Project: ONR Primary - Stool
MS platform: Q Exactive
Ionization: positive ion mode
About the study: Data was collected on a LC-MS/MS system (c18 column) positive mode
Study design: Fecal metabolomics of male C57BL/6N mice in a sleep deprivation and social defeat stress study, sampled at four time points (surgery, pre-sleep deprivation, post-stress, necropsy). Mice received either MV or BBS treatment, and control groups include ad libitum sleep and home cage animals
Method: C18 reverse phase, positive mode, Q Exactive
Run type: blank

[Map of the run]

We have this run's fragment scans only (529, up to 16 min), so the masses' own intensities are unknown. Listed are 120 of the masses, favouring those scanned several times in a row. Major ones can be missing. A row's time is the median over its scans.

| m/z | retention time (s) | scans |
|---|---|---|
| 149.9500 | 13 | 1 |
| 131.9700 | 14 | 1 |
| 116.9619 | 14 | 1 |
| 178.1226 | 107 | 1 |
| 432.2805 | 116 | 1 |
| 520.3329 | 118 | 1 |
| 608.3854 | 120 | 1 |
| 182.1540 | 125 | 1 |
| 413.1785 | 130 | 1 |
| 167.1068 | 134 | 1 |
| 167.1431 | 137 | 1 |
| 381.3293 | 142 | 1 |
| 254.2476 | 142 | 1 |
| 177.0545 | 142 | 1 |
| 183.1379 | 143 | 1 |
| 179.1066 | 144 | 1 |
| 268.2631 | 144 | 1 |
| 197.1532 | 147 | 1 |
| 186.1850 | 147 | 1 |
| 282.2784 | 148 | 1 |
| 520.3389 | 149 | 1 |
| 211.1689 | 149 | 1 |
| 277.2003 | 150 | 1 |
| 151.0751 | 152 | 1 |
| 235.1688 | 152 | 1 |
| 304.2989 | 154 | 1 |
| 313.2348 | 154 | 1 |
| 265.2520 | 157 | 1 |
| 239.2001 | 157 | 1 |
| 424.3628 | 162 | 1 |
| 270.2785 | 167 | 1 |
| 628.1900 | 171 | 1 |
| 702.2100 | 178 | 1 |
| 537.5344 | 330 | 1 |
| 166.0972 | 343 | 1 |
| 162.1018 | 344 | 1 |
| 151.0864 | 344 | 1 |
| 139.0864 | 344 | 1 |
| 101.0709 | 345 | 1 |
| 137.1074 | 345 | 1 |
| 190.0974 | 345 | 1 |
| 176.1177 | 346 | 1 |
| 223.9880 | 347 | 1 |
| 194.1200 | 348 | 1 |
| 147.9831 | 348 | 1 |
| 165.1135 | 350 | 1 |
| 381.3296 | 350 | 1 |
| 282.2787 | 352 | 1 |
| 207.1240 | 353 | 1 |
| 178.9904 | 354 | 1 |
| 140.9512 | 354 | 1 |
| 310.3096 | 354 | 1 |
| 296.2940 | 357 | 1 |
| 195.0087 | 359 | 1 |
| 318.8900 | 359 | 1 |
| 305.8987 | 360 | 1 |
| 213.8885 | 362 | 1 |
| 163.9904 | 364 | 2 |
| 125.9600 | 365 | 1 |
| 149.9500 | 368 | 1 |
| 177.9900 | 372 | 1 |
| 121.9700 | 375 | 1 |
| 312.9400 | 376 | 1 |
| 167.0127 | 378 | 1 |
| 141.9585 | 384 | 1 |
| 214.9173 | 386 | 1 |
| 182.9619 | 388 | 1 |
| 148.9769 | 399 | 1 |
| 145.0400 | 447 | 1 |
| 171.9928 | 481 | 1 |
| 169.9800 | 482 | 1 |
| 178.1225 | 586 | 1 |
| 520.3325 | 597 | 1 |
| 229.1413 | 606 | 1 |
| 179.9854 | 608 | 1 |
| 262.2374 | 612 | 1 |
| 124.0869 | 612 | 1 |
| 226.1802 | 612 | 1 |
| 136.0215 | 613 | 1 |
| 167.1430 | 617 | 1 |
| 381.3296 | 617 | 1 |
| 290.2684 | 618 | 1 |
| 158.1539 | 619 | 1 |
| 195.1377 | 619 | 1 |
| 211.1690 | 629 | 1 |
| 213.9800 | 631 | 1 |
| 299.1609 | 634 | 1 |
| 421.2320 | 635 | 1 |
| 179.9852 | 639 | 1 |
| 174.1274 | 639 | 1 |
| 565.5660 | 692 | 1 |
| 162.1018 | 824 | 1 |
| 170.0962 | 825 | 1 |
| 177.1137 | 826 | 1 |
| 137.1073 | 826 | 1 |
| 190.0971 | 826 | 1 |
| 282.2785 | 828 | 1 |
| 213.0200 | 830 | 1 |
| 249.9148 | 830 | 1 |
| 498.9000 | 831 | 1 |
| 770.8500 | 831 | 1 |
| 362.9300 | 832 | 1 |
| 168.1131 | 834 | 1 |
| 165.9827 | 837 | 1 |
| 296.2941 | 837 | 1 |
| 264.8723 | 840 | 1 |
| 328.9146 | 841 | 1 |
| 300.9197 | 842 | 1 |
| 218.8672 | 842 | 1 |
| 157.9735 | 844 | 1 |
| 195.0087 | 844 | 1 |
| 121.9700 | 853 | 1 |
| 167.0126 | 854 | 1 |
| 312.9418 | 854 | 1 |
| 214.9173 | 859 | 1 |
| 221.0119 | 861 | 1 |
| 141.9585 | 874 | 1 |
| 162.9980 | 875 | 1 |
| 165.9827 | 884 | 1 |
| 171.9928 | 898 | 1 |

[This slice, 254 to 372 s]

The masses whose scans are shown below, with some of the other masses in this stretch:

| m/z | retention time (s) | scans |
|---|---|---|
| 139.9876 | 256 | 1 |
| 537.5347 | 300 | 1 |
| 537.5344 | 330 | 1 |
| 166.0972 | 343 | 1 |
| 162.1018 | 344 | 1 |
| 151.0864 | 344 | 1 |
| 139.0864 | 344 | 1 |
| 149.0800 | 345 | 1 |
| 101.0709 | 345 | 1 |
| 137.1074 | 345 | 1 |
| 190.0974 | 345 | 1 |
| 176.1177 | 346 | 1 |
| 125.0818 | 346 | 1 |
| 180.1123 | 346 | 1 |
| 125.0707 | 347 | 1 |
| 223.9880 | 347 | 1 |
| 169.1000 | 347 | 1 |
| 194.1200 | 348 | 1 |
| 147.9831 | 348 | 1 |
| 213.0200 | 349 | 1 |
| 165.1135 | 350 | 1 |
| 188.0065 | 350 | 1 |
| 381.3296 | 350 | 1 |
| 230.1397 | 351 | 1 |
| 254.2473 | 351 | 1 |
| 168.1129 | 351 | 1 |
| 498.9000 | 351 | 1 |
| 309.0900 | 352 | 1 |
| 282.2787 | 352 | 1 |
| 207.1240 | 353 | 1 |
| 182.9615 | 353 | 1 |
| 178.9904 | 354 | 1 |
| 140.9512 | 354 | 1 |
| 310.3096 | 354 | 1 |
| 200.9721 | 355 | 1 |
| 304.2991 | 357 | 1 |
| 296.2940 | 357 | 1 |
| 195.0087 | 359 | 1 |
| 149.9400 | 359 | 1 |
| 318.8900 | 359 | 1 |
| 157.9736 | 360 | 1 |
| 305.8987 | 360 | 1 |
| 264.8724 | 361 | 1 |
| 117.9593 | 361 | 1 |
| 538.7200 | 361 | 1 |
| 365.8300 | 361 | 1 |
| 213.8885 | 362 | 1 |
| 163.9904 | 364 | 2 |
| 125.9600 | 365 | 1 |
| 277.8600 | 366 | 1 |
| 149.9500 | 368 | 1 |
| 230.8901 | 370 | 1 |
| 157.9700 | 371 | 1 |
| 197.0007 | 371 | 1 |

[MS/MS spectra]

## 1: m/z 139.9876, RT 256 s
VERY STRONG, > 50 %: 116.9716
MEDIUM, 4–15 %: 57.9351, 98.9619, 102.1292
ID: Reads as inorganic or metal-containing ion.

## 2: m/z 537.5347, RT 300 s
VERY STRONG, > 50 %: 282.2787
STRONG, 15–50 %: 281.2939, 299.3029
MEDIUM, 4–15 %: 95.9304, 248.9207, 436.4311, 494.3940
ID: [M+H]+ of C34H68N2O2; a weak lead is N-[2-(hexadecanoylamino)ethyl]hexadecanamide, CCCCCCCCCCCCCCCC(=O)NCCNC(=O)CCCCCCCCCCCCCCC or something close to it. Class: Fatty Acyls. This scan alone may not settle the call.
Assigned peaks: 282.2787 C18H36NO+; 281.2939 C18H37N2+

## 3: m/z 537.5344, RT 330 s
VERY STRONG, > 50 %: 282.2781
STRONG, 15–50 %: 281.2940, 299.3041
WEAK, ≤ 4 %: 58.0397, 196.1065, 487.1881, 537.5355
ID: [M+H]+ of C34H68N2O2; a weak lead is N-[2-(hexadecanoylamino)ethyl]hexadecanamide, CCCCCCCCCCCCCCCC(=O)NCCNC(=O)CCCCCCCCCCCCCCC or something close to it. Class: Fatty Acyls.
Candidates for C34H68N2O2 [M+H]+, with the chance of each: N-[2-(hexadecanoylamino)ethyl]hexadecanamide, CCCCCCCCCCCCCCCC(=O)NCCNC(=O)CCCCCCCCCCCCCCC (0.42); 2-hexyl-N-[2-(2-hexyldecanoylamino)ethyl]decanamide, CCCCCCCCC(CCCCCC)C(=O)NCCNC(=O)C(CCCCCC)CCCCCCCC (0.04); none of these (0.54)
Assigned peaks: 537.5355 C34H69N2O2+ (precursor); 299.3041 C18H39N2O+; 282.2781 C18H36NO+; 281.2940 C18H37N2+

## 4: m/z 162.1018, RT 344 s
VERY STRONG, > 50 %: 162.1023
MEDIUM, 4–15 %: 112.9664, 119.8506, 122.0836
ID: Best ion formula, uncertain: C9H12N3+. This scan alone may not settle the call.

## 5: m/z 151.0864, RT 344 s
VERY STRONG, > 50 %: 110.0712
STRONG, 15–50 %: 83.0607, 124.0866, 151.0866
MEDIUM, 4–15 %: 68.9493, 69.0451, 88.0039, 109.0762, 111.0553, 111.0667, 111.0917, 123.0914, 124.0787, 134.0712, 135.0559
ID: C8H11N2O+; most likely C8H10N2O as [M+H]+. No structure assigned.

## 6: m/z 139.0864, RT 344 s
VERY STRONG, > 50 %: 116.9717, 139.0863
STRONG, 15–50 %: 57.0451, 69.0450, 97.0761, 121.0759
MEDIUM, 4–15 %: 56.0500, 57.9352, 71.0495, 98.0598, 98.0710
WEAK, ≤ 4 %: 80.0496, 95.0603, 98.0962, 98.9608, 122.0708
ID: C7H11N2O+; most likely C7H10N2O as [M+H]+. No structure assigned.
Assigned peaks: 139.0863 C7H11N2O+ (precursor); 121.0759 C7H9N2+ (loss of H2O); 98.0598 C5H8NO+ (loss of C2H3N); 97.0761 C5H9N2+ (loss of C2H2O); 80.0496 C5H6N+ (loss of C2H5NO); 69.0450 C3H5N2+ (loss of C4H6O); 57.0451 C2H5N2+ (loss of C5H6O); 56.0500 C3H6N+ (loss of C4H5NO)

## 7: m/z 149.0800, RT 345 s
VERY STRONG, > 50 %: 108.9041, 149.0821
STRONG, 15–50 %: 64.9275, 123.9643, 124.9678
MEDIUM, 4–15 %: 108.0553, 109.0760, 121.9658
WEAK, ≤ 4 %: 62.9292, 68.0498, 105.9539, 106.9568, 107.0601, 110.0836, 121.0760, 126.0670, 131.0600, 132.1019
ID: No confident match or formula.

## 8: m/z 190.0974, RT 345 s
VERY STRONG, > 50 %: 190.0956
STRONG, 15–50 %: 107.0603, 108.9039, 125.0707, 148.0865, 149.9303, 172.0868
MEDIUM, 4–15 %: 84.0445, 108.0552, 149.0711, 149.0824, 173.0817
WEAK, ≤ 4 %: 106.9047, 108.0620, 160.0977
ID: Neutral losses: H2O to 172.0868, C2H2O to 148.0865.

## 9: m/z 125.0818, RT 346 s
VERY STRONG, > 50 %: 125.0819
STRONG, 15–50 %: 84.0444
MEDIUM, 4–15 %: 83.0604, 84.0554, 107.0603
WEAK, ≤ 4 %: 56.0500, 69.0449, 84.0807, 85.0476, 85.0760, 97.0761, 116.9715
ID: Best ion formula, uncertain: C5H9N4+.

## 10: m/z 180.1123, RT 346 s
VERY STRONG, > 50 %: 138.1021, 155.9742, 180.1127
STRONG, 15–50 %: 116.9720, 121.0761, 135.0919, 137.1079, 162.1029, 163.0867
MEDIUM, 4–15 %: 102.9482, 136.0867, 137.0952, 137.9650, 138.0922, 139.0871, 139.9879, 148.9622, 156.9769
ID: C9H14N3O+; most likely C9H13N3O as [M+H]+. No structure assigned.
Assigned peaks: 180.1127 C9H14N3O+ (precursor); 163.0867 C9H11N2O+ (loss of NH3); 162.1029 C9H12N3+ (loss of H2O); 139.0871 C7H11N2O+ (loss of C2H3N); 138.1021 C7H12N3+ (loss of C2H2O); 138.0922 C8H12NO+ (loss of CH2N2); 137.1079 C8H13N2+ (loss of HNCO); 136.0867 C7H10N3+ (loss of C2H4O); 135.0919 C8H11N2+ (loss of CH3NO); 121.0761 C7H9N2+ (loss of C2H5NO)

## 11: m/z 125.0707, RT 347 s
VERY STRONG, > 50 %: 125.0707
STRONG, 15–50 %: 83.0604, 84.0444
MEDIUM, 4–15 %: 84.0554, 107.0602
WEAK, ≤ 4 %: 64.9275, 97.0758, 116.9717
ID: Ion formula C6H9N2O+; adduct and structure open. Class: Diazines. Possibly formed in the source.
Assigned peaks: 125.0707 C6H9N2O+ (precursor); 107.0602 C6H7N2+ (loss of H2O); 84.0444 C4H6NO+ (loss of C2H3N); 83.0604 C4H7N2+ (loss of C2H2O)

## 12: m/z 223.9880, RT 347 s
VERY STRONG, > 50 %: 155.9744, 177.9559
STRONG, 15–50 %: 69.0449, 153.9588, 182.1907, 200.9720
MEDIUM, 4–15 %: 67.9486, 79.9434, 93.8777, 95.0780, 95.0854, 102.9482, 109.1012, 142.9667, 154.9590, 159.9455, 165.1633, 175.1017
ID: Reads as inorganic or metal-containing ion.

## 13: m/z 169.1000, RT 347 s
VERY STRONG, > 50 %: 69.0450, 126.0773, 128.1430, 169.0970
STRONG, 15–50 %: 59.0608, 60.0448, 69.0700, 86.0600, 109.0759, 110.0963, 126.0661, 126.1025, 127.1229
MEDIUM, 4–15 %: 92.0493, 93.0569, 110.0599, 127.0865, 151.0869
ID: Unassigned.

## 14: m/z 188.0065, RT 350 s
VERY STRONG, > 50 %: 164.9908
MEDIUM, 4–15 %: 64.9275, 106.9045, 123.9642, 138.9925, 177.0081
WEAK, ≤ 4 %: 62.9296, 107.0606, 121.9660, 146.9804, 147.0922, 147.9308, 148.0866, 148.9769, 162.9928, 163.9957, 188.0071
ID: Reads as inorganic or metal-containing ion.

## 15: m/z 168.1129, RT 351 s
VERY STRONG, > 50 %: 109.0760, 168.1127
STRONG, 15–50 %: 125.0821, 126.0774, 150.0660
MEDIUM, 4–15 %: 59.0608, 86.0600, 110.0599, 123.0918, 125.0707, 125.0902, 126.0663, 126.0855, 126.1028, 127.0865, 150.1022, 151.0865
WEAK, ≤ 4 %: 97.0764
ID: C8H14N3O+; most likely C8H13N3O as [M+H]+. No structure assigned.
Assigned peaks: 168.1127 C8H14N3O+ (precursor); 151.0865 C8H11N2O+ (loss of NH3); 150.1022 C8H12N3+ (loss of H2O); 127.0865 C6H11N2O+ (loss of C2H3N); 126.1028 C6H12N3+ (loss of C2H2O); 126.0663 C5H8N3O+ (loss of C3H6); 125.0707 C6H9N2O+ (loss of C2H5N); 123.0918 C7H11N2+ (loss of CH3NO); 110.0599 C6H8NO+ (loss of C2H6N2); 109.0760 C6H9N2+ (loss of C2H5NO); 86.0600 C4H8NO+ (loss of C4H6N2); 59.0608 C2H7N2+

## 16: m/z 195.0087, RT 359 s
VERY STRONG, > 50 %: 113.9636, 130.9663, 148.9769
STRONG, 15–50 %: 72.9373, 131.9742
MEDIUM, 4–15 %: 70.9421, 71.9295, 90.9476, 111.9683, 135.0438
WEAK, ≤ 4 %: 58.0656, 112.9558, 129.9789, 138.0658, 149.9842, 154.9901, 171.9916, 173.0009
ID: Reads as inorganic or metal-containing ion.

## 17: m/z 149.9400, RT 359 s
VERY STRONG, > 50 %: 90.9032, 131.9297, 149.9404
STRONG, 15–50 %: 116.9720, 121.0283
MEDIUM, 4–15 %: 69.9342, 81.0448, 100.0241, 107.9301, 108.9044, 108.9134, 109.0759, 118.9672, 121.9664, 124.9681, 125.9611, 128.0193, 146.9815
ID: Reads as inorganic or metal-containing ion.

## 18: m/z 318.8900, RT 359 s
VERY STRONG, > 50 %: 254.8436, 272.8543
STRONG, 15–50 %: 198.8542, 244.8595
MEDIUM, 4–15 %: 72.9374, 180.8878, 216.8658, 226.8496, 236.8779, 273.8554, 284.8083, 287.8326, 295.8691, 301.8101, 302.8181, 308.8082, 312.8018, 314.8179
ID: Reads as inorganic or metal-containing ion.

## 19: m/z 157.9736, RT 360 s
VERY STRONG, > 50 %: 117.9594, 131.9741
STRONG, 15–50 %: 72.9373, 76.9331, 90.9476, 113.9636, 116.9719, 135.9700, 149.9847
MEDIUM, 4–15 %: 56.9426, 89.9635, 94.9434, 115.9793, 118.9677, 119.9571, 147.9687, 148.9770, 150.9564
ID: Reads as inorganic or metal-containing ion. This scan alone may not settle the call.

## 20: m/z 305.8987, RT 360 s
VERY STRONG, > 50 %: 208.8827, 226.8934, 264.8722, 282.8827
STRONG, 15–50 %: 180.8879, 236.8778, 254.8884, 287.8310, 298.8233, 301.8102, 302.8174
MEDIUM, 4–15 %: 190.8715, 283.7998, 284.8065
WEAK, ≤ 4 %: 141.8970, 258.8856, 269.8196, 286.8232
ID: Reads as inorganic or metal-containing ion.

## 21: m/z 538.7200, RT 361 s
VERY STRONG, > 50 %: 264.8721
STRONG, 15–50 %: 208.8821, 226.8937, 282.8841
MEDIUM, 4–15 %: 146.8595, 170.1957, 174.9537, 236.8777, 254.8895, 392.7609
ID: Reads as inorganic or metal-containing ion.

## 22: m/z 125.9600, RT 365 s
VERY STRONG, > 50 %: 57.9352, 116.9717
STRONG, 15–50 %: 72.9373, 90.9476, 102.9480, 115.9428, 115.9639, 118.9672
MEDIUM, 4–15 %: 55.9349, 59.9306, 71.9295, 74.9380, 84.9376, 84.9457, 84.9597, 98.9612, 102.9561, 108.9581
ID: Reads as inorganic or metal-containing ion.

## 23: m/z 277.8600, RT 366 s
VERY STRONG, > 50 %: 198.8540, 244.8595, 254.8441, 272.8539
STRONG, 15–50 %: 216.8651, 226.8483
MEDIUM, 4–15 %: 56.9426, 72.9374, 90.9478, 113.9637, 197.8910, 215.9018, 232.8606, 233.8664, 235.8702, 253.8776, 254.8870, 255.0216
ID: Reads as inorganic or metal-containing ion.

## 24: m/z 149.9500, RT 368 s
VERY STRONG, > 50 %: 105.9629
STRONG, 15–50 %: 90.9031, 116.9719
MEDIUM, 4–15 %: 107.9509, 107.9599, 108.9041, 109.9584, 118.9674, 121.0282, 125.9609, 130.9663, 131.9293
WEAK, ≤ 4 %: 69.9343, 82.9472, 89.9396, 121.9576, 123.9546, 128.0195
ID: Reads as inorganic or metal-containing ion.

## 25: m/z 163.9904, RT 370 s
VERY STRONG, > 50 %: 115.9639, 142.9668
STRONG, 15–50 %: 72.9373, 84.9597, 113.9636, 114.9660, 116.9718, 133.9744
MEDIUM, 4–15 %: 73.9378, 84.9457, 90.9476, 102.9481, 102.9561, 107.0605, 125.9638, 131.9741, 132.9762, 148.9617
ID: Reads as inorganic or metal-containing ion.

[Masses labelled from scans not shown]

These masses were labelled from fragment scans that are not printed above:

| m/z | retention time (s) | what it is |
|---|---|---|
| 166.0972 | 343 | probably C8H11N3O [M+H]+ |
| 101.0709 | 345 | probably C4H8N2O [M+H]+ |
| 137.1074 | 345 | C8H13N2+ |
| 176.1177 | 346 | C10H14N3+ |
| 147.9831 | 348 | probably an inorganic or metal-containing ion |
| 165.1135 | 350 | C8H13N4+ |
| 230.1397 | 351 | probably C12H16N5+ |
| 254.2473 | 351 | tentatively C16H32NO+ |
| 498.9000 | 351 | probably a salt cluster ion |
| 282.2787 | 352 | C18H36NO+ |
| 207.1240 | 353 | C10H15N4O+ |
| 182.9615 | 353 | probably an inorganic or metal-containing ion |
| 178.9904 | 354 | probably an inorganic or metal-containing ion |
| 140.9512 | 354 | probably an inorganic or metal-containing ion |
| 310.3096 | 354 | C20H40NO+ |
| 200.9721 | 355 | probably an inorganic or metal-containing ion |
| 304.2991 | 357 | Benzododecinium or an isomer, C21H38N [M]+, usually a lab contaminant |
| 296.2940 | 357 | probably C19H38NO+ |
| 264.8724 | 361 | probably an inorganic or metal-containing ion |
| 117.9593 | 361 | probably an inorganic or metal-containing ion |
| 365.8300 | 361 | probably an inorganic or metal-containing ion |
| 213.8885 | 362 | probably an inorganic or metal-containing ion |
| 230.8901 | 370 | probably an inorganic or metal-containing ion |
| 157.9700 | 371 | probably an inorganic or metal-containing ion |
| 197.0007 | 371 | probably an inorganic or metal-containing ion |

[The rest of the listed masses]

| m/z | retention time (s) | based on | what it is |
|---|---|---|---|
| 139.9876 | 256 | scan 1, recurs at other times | probably an inorganic or metal-containing ion (perhaps background, or a peak's tail) |
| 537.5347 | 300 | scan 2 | tentatively N-[2-(hexadecanoylamino)ethyl]hexadecanamide or an isomer, C34H68N2O2 [M+H]+, usually a lab contaminant |
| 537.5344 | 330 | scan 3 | tentatively N-[2-(hexadecanoylamino)ethyl]hexadecanamide or an isomer, C34H68N2O2 [M+H]+, usually a lab contaminant |
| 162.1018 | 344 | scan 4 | tentatively C9H12N3+ |
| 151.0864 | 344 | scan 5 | probably C8H10N2O [M+H]+ |
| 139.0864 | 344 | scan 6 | probably C7H10N2O [M+H]+ |
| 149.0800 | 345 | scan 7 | not assigned |
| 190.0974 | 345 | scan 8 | not assigned |
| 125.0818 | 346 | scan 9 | tentatively C5H9N4+ |
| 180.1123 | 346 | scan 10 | probably C9H13N3O [M+H]+ |
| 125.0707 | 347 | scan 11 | C6H9N2O+ |
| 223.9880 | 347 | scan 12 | probably an inorganic or metal-containing ion |
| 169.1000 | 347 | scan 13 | not assigned |
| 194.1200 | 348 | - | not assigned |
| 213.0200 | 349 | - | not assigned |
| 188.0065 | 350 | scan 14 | probably an inorganic or metal-containing ion |
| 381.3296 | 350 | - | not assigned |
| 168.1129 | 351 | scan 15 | probably C8H13N3O [M+H]+ |
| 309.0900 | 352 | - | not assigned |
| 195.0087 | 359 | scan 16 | probably an inorganic or metal-containing ion |
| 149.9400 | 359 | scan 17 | probably an inorganic or metal-containing ion |
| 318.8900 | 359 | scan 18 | probably an inorganic or metal-containing ion |
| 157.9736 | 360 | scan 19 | probably an inorganic or metal-containing ion |
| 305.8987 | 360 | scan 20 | probably an inorganic or metal-containing ion |
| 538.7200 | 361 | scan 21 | probably an inorganic or metal-containing ion |
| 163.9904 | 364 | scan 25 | probably an inorganic or metal-containing ion |
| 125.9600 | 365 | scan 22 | probably an inorganic or metal-containing ion |
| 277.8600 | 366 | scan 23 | probably an inorganic or metal-containing ion |
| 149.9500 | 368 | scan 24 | probably an inorganic or metal-containing ion |